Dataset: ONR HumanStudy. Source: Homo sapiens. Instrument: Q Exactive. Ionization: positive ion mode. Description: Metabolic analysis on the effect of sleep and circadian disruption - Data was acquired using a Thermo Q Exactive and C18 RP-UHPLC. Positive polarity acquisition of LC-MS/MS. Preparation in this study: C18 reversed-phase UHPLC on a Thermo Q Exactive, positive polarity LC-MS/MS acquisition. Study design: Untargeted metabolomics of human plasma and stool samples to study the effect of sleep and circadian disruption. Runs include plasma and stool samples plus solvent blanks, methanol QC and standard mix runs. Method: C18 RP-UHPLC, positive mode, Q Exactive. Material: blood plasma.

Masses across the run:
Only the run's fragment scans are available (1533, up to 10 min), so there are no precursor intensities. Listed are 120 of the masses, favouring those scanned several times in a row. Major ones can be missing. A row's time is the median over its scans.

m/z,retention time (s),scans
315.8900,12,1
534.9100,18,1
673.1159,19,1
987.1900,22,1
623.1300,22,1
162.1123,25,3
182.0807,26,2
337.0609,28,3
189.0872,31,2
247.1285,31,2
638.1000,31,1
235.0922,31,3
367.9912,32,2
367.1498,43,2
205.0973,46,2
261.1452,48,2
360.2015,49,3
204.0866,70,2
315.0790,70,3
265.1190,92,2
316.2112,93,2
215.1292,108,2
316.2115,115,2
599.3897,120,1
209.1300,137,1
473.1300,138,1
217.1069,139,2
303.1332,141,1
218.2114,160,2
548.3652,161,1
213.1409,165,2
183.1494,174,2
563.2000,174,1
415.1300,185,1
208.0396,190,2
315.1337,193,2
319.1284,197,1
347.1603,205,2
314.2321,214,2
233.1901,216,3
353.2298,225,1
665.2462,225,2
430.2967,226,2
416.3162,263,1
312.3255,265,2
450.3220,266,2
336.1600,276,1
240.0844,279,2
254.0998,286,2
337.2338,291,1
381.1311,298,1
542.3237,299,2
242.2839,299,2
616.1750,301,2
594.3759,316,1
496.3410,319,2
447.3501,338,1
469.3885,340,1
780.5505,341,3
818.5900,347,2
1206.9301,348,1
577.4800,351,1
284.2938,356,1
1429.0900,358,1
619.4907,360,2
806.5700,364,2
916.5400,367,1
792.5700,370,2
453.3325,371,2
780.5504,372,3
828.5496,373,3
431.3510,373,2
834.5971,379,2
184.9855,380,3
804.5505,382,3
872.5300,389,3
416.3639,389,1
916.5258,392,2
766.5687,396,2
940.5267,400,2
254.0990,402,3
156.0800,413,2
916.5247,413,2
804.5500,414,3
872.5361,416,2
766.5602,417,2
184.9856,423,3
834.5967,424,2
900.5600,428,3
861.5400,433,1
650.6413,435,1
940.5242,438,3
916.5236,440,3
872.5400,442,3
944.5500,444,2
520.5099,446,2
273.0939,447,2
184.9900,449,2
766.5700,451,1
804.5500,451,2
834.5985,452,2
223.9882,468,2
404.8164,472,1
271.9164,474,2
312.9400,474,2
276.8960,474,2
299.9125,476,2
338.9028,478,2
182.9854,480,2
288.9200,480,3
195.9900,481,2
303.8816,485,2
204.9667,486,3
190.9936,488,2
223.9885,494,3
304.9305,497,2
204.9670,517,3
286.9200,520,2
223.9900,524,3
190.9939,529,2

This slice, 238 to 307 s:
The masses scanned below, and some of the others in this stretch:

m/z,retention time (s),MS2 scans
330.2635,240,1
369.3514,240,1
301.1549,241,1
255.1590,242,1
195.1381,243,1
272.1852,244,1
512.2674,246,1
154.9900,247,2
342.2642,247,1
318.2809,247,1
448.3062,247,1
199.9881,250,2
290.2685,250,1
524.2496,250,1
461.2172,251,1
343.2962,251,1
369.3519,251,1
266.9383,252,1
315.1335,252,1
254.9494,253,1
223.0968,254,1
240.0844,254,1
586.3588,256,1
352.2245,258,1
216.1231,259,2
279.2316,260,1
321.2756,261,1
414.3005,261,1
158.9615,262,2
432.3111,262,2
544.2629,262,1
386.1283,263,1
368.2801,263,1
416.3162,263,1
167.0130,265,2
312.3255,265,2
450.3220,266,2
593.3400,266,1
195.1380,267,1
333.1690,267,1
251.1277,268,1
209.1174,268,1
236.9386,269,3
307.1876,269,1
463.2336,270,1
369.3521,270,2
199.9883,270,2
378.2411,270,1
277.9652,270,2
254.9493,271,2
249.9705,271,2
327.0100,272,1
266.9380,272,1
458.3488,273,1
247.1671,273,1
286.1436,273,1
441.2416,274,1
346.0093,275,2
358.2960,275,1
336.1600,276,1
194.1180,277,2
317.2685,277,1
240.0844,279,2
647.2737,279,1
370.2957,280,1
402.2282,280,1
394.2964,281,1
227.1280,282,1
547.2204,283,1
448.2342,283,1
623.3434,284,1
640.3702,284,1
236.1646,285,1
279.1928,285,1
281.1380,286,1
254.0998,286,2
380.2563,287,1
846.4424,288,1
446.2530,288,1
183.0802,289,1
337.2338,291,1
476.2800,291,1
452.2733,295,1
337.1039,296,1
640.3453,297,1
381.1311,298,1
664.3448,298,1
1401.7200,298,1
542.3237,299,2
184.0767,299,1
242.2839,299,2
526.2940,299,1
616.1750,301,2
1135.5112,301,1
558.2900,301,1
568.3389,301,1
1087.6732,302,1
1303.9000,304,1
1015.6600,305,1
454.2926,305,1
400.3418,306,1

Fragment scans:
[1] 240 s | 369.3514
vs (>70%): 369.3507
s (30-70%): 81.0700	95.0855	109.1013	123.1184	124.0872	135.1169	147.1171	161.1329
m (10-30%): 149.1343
Ion formula C27H45+; adduct and structure open. Likely class: Steroids and steroid derivatives.
Peak assignments: 81.0700 C6H9+; 95.0855 C7H11+; 109.1013 C8H13+; 135.1169 C10H15+; 147.1171 C11H15+; 161.1329 C12H17+; 369.3507 C27H45+ (precursor)

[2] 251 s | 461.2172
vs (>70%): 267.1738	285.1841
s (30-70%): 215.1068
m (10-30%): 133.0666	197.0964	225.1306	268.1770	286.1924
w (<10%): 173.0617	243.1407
Likely formula C25H32O8 ([M+H]+, ion C25H33O8+).
Peak assignments: 197.0964 C14H13O+; 215.1068 C14H15O2+; 267.1738 C19H23O+ (C6H10O7 lost); 285.1841 C19H25O2+ (C6H8O6 lost); 286.1924 C19H26O2+•

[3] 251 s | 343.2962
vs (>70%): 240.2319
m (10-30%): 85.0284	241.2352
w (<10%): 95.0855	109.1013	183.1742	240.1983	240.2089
Ion formula C19H39N2O3+; adduct and structure open. Likely class: Carboxylic acids and derivatives.
Peak assignments: 85.0284 C4H5O2+; 240.2319 C15H30NO+ (C4H9NO2 lost)

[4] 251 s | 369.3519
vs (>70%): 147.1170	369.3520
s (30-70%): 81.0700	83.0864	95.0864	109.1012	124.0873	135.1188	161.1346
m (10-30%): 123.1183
Ion formula C27H45+; adduct and structure open. Likely class: Steroids and steroid derivatives.
Ranked candidates: Cholestan-3-One, CC(C)CCCC(C)C1CCC2C3CCC4CC(=O)CCC4(C)C3CCC12C as [M+H-H2O]+: 0.18; 5-beta-cholestan-3-beta,6-beta-diol, CC(C)CCCC(C)C1CCC2C3CC(O)C4CC(O)CCC4(C)C3CCC12C as [M+H-2H2O]+: 0.07; 5beta-cholestane-3alpha,7alpha-diol, CC(C)CCCC(C)C1CCC2C3C(O)CC4CC(O)CCC4(C)C3CCC12C as [M+H-2H2O]+: 0.06; 5alpha-Hydroxycholesterol, CC(C)CCCC(C)C1CCC2C3CCC4(O)CC(O)CCC4(C)C3CCC12C as [M+H-2H2O]+: 0.06; CC(C)CCCC(C)C1CCC2C3CCC4CC(O)CC(O)C4(C)C3CCC12C as [M+H-2H2O]+: 0.05; other: 0.58
Peak assignments: 81.0700 C6H9+; 83.0864 C6H11+; 95.0864 C7H11+; 109.1012 C8H13+; 147.1170 C11H15+; 369.3520 C27H45+ (precursor)

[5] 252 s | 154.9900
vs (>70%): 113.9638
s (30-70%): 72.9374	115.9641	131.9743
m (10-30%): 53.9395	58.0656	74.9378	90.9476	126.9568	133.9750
Likely inorganic or metal-containing ion.

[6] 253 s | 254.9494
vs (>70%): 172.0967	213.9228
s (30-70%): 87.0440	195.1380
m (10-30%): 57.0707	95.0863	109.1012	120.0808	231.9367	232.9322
Not annotated.

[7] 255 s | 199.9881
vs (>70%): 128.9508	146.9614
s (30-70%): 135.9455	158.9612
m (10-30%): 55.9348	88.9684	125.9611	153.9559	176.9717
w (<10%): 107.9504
Likely inorganic or metal-containing ion.

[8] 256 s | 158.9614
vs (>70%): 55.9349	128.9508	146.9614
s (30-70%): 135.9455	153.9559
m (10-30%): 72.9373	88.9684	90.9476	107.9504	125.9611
Likely salt cluster ion.

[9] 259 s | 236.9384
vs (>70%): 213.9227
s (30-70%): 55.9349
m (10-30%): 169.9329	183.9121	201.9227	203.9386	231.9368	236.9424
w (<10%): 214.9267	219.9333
Likely inorganic or metal-containing ion.

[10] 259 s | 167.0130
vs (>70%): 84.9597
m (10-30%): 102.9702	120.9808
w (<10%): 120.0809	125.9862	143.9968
Likely inorganic or metal-containing ion.

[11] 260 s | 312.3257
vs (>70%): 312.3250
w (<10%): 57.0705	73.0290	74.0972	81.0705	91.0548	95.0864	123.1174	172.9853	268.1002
Tentative composition C20H42NO+.
Peak assignments: 57.0705 C4H9+; 74.0972 C4H12N+; 81.0705 C6H9+; 95.0864 C7H11+; 123.1174 C9H15+; 312.3250 C20H42NO+ (precursor)

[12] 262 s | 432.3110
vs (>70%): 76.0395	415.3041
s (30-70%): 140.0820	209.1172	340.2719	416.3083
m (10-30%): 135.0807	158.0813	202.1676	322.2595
Tentative composition C26H42NO4+.

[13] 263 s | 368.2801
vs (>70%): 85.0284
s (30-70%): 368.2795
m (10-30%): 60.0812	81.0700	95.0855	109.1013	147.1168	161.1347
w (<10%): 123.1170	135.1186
Ion formula C21H38NO4+; adduct and structure open. Likely class: Fatty Acyls.
Peak assignments: 60.0812 C3H10N+; 81.0700 C6H9+; 85.0284 C4H5O2+; 95.0855 C7H11+; 109.1013 C8H13+; 123.1170 C9H15+; 147.1168 C11H15+; 368.2795 C21H38NO4+ (precursor)

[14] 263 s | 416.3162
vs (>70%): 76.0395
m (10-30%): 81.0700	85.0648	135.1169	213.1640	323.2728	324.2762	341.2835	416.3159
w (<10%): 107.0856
Ion formula C26H42NO3+; adduct and structure open. Likely class: Steroids and steroid derivatives.
Peak assignments: 76.0395 C2H6NO2+; 81.0700 C6H9+; 85.0648 C5H9O+; 107.0856 C8H11+; 135.1169 C10H15+; 213.1640 C16H21+; 323.2728 C24H35+ (C2H7NO3 lost); 341.2835 C24H37O+ (C2H5NO2 lost); 416.3159 C26H42NO3+ (precursor)

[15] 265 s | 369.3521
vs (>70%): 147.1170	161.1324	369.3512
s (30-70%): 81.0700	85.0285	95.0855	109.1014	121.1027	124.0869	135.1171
Ion formula C27H45+; adduct and structure open. Likely class: Steroids and steroid derivatives.
Peak assignments: 81.0700 C6H9+; 95.0855 C7H11+; 109.1014 C8H13+; 135.1171 C10H15+; 147.1170 C11H15+; 161.1324 C12H17+; 369.3512 C27H45+ (precursor)

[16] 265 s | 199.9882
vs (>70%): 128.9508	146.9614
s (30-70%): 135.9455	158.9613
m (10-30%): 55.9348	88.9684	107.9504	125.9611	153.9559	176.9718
Likely inorganic or metal-containing ion.

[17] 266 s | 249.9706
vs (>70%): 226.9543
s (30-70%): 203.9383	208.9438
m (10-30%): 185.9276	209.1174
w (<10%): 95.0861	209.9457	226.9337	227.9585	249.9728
Likely inorganic or metal-containing ion.

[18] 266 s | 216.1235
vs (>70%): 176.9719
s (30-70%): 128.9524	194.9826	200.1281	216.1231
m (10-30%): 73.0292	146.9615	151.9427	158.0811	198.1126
Tentative composition C10H18NO4+. A better scan would help confirm this. Some main peaks are unassigned, so the spectrum may be mixed.

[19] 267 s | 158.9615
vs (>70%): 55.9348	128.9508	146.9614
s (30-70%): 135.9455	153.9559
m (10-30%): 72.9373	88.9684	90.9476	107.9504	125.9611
Likely salt cluster ion.

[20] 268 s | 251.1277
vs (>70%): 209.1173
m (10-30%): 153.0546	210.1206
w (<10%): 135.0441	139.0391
Ion formula C14H19O4+; adduct and structure open.
Ranked candidates: CCCCCc1oc(CCC(=O)O)c(C(=O)O)c1C as [M+H-H2O]+: 0.12; (7-methoxy-2,2-dimethyl-3,4-dihydrochromen-6-yl) acetate, COc1cc2c(cc1OC(C)=O)CCC(C)(C)O2 as [M+H]+: 0.10; other: 0.78
Peak assignments: 139.0391 C7H7O3+ (C7H12O lost); 153.0546 C8H9O3+ (C6H10O lost); 209.1173 C12H17O3+ (C2H2O lost)

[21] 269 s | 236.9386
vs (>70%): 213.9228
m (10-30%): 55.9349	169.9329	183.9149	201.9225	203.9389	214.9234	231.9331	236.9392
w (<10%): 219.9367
Likely inorganic or metal-containing ion.

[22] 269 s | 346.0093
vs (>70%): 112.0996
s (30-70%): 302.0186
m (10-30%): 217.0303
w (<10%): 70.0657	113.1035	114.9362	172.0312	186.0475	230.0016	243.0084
Probably not a sample metabolite as such: iron adduct ion, FeC10H14N2O8+. A better scan would help confirm this.

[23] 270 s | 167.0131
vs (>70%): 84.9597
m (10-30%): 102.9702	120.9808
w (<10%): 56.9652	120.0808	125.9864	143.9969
Likely inorganic or metal-containing ion.

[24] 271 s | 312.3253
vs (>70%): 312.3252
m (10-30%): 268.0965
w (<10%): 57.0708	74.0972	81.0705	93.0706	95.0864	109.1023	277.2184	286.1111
Tentative composition C20H42NO+. A better scan would help confirm this.
Peak assignments: 57.0708 C4H9+; 74.0972 C4H12N+; 81.0705 C6H9+; 93.0706 C7H9+; 95.0864 C7H11+; 109.1023 C8H13+; 312.3252 C20H42NO+ (precursor)

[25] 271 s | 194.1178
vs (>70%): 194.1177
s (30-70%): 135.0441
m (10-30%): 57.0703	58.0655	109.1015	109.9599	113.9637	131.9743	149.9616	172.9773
Tentative composition C11H16NO2+.

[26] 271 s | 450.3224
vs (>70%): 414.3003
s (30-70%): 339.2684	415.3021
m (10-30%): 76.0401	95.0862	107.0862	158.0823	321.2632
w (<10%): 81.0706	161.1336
[M+H]+ of C26H43NO5: Glycoursodeoxycholic acid, CC(CCC(=O)NCC(=O)O)C1CCC2C3C(O)CC4CC(O)CCC4(C)C3CCC12C, or an isomer much like it. Likely class: Steroids and steroid derivatives.
Peak assignments: 76.0401 C2H6NO2+; 81.0706 C6H9+; 95.0862 C7H11+; 107.0862 C8H11+; 158.0823 C7H12NO3+; 161.1336 C12H17+; 321.2632 C17H37O5+ (C9H7N lost); 339.2684 C24H35O+; 414.3003 C26H40NO3+ (2 H2O lost)

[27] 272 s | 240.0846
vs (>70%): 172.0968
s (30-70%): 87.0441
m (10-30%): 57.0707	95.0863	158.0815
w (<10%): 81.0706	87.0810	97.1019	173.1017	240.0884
Likely formula C11H13NO5 ([M+H]+, ion C11H14NO5+).
Peak assignments: 57.0707 C4H9+ (C7H5NO5 lost); 81.0706 C6H9+ (C5H5NO5 lost); 87.0441 C4H7O2+ (C7H7NO3 lost); 87.0810 C5H11O+ (C6H3NO4 lost); 95.0863 C7H11+ (C4H3NO5 lost); 158.0815 C7H12NO3+ (C4H2O2 lost); 240.0884 C11H14NO5+ (precursor)

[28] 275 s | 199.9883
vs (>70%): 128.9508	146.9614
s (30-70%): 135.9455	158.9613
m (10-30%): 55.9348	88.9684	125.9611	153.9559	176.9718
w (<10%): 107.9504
Likely inorganic or metal-containing ion.

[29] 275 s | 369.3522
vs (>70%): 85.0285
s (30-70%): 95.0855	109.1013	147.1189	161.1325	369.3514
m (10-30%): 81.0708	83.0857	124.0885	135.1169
Ion formula C27H45+; adduct and structure open.

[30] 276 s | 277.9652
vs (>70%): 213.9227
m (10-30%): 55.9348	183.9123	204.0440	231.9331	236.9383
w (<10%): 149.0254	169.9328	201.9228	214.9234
Likely inorganic or metal-containing ion.

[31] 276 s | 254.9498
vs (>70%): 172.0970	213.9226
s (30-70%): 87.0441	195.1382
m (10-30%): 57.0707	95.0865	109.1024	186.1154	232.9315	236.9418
Likely inorganic or metal-containing ion. A better scan would help confirm this.

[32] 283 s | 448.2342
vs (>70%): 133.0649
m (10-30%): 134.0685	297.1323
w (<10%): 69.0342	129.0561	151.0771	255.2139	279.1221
Likely formula C24H30O7 ([M+NH4]+, ion C24H34NO7+). Likely class: Benzene and substituted derivatives.
Peak assignments: 133.0649 C9H9O+; 279.1221 C15H19O5+ (C9H15NO2 lost); 297.1323 C15H21O6+ (C9H13NO lost)

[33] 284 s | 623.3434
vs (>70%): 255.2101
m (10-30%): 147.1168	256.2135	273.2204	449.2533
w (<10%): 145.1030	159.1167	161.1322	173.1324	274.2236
Likely formula C33H50O11 ([M+H]+, ion C33H51O11+). Likely class: Steroids and steroid derivatives.
Ranked candidates for C33H50O11 [M+H]+: CC1C2C(CC3C4CCC5CC(OC6OC(C(=O)O)C(O)C(O)C6O)CCC5(C)C4CCC32C)OC12CCC(C(=O)O)CO2 (in silico): 0.14; other: 0.86
Peak assignments: 147.1168 C11H15+; 159.1167 C12H15+; 161.1322 C12H17+; 173.1324 C13H17+; 255.2101 C19H27+; 273.2204 C19H29O+; 449.2533 C25H37O7+ (C8H14O4 lost)

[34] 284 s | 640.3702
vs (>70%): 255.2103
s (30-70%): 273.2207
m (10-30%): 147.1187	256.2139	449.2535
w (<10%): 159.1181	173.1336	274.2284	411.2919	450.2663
Elutes with scan 33, and together they fit one molecule, C33H50O11, as [M+H]+ there and [M+NH4]+ here. So this ion is probably C33H54NO11+.
Peak assignments: 173.1336 C13H17+; 255.2103 C19H27+; 273.2207 C19H29O+; 449.2535 C25H37O7+ (C8H17NO4 lost); 450.2663 C21H40NO9+ (C12H14O2 lost)

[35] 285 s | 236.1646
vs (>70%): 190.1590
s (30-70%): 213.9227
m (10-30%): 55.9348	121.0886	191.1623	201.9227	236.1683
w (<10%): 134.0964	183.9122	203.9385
Likely formula C14H21NO2 ([M+H]+, ion C14H22NO2+). Likely class: Carboxylic acids and derivatives.
Ranked candidates for C14H21NO2 [M+H]+: 2-(2,6-dimethylanilino)-4-methylpentanoic acid, Cc1cccc(C)c1NC(CC(C)C)C(=O)O: 0.18; 2-(3,5-dimethylanilino)-4-methylpentanoic acid, Cc1cc(C)cc(NC(CC(C)C)C(=O)O)c1: 0.14; other: 0.68
Peak assignments: 121.0886 C8H11N+•; 134.0964 C9H12N+ (C5H10O2 lost); 190.1590 C13H20N+ (CH2O2 lost)

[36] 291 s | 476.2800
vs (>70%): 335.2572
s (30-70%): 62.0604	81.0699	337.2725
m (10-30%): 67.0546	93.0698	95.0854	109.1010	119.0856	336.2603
Ion formula C23H43NO7P+; adduct and structure open. Likely class: Glycerophospholipids.
Peak assignments: 62.0604 C2H8NO+; 67.0546 C5H7+; 81.0699 C6H9+; 93.0698 C7H9+; 95.0854 C7H11+; 109.1010 C8H13+; 119.0856 C9H11+; 335.2572 C21H35O3+ (C2H8NO4P lost); 337.2725 C21H37O3+ (C2H6NO4P lost)

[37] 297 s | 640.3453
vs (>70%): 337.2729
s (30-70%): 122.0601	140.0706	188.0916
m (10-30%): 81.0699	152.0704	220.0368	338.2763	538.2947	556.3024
Likely formula C29H54NO12P ([M+H]+, ion C29H55NO12P+).
Ranked candidates for C29H54NO12P [M+H]+: CCCCCC=CCC=CCCCCCCCC(=O)OCC(O)COP(=O)(O)OCCNCC1(O)OCC(O)C(O)C1O: 0.39; CCCCCC=CCC=CCCCCCCCC(=O)OC(CO)COP(=O)(O)OCCNCC1(O)OCC(O)C(O)C1O: 0.27; Hexosyl LPE 18:2, CCCCCC=CCC=CCCCCCCCC(=O)OC(CO)COP(=O)(O)OCCNC1OC(CO)C(O)C(O)C1O: 0.06; other: 0.28
Peak assignments: 81.0699 C6H9+; 122.0601 C7H8NO+; 140.0706 C7H10NO2+; 152.0704 C8H10NO2+; 188.0916 C8H14NO4+; 220.0368 C7H11NO5P+; 337.2729 C21H37O3+; 556.3024 C28H47NO8P+

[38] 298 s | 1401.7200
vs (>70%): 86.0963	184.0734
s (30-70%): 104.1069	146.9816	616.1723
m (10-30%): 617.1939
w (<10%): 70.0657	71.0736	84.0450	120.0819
By mass alone: 120.0819 C8H10N+, 104.1069 C5H14NO+, 86.0963 C5H12N+, 84.0450 C4H6NO+, 70.0657 C4H8N+. Possible markers: 104.1069 (choline).

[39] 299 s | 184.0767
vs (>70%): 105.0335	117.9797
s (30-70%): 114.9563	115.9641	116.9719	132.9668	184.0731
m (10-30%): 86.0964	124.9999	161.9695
Tentative composition C12H10NO+. Possibly formed in the source. Some main peaks are unassigned, so the spectrum may be mixed.

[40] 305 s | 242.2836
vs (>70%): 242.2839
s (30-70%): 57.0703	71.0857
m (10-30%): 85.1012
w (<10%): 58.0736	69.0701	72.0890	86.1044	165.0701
Ion formula C16H36N+; adduct and structure open. Likely class: Organonitrogen compounds.
Peak assignments: 57.0703 C4H9+ (C12H27N lost); 71.0857 C5H11+ (C11H25N lost); 85.1012 C6H13+ (C10H23N lost); 242.2839 C16H36N+ (precursor)

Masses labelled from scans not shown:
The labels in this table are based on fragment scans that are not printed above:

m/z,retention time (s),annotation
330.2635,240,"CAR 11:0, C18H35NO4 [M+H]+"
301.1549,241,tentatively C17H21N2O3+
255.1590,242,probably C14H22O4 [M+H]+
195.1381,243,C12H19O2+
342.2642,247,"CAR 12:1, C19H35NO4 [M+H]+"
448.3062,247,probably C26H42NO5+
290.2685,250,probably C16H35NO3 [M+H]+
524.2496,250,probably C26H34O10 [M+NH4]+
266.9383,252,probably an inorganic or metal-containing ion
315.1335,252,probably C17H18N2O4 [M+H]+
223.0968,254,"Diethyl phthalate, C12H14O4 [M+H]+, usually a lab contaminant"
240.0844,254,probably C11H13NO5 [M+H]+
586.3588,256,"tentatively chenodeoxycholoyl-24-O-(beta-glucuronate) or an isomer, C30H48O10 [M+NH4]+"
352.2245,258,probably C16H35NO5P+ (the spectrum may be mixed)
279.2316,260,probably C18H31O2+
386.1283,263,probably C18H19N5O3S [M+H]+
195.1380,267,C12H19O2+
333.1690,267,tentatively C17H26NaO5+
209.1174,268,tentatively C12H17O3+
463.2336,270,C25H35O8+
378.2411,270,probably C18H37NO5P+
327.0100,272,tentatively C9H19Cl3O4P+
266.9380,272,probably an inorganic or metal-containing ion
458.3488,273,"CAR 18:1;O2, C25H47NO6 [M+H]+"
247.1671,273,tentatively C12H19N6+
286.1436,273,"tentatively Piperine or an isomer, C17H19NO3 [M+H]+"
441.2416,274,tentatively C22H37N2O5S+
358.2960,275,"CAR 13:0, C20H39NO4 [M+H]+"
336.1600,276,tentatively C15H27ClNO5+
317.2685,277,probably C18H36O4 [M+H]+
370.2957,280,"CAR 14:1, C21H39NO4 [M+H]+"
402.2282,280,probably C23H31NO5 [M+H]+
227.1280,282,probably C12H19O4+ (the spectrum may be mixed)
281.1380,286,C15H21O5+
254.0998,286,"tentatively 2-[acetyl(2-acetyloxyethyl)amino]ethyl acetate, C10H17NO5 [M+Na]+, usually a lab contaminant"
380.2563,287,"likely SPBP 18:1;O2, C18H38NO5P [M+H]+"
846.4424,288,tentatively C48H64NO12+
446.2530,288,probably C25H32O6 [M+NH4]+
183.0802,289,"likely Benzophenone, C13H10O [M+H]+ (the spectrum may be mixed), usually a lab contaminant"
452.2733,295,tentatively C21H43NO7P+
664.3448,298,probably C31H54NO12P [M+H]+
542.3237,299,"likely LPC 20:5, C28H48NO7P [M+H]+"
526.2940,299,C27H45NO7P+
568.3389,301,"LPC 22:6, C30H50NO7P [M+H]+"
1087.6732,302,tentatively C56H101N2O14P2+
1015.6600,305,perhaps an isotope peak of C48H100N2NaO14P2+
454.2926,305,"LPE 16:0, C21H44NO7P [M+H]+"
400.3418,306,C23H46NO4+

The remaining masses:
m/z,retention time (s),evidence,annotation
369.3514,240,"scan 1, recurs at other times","C27H45+ (perhaps background, or a peak's tail)"
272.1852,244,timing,probably [M+NH4]+ of the molecule that gives 255.1590 (C14H22O4)
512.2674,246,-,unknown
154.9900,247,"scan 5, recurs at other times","probably an inorganic or metal-containing ion (perhaps background, or a peak's tail)"
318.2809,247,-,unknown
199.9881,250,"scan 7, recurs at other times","probably an inorganic or metal-containing ion (perhaps background, or a peak's tail)"
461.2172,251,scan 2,probably C25H32O8 [M+H]+
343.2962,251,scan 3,C19H39N2O3+
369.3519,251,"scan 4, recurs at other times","C27H45+ (perhaps background, or a peak's tail)"
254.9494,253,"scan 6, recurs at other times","unknown (perhaps background, or a peak's tail)"
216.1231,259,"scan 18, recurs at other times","tentatively C10H18NO4+ (the spectrum may be mixed) (perhaps background, or a peak's tail)"
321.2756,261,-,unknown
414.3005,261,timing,probably [M+H-2H2O]+ of the molecule that gives 450.3220 (Glycoursodeoxycholic acid or an isomer)
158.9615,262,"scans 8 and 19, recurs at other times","probably a salt cluster ion (perhaps background, or a peak's tail)"
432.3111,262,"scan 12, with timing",probably [M+H-H2O]+ of the molecule that gives 450.3220 (Glycoursodeoxycholic acid or an isomer)
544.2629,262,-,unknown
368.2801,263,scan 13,C21H38NO4+
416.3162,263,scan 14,C26H42NO3+
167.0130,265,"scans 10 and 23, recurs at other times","probably an inorganic or metal-containing ion (perhaps background, or a peak's tail)"
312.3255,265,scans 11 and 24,tentatively C20H42NO+
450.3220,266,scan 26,"Glycoursodeoxycholic acid or an isomer, C26H43NO5 [M+H]+"
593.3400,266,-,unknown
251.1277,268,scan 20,C14H19O4+
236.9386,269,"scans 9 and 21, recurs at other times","probably an inorganic or metal-containing ion (perhaps background, or a peak's tail)"
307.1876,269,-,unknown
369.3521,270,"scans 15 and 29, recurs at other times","C27H45+ (perhaps background, or a peak's tail)"
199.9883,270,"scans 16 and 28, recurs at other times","probably an inorganic or metal-containing ion (perhaps background, or a peak's tail)"
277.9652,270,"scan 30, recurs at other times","probably an inorganic or metal-containing ion (perhaps background, or a peak's tail)"
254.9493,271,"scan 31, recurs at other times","probably an inorganic or metal-containing ion (perhaps background, or a peak's tail)"
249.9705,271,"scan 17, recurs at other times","probably an inorganic or metal-containing ion (perhaps background, or a peak's tail)"
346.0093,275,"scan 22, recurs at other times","probably an iron adduct ion (perhaps background, or a peak's tail)"
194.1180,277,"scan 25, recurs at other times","tentatively C11H16NO2+ (perhaps background, or a peak's tail)"
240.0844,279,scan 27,probably C11H13NO5 [M+H]+
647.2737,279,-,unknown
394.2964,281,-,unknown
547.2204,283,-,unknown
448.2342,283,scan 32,probably C24H30O7 [M+NH4]+
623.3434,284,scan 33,probably C33H50O11 [M+H]+
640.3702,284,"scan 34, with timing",probably [M+NH4]+ of the molecule that gives 623.3434 (C33H50O11)
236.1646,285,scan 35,probably C14H21NO2 [M+H]+
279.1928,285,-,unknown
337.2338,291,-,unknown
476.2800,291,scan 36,C23H43NO7P+
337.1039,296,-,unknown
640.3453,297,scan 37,probably C29H54NO12P [M+H]+
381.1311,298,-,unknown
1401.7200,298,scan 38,unknown
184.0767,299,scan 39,tentatively C12H10NO+ (the spectrum may be mixed)
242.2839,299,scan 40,C16H36N+
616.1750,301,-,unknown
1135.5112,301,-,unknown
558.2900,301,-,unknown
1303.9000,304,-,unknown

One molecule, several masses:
- At 242 s, 2 masses probably come from one molecule, C14H22O4: 255.1590 [M+H]+ and 272.1852 [M+NH4]+.
- At 266 s, 3 masses probably come from one molecule, Glycoursodeoxycholic acid or an isomer (C26H43NO5): 450.3220 [M+H]+, 432.3111 [M+H-H2O]+ and 414.3005 [M+H-2H2O]+.
- At 284 s, 2 masses probably come from one molecule, C33H50O11: 623.3434 [M+H]+ and 640.3702 [M+NH4]+.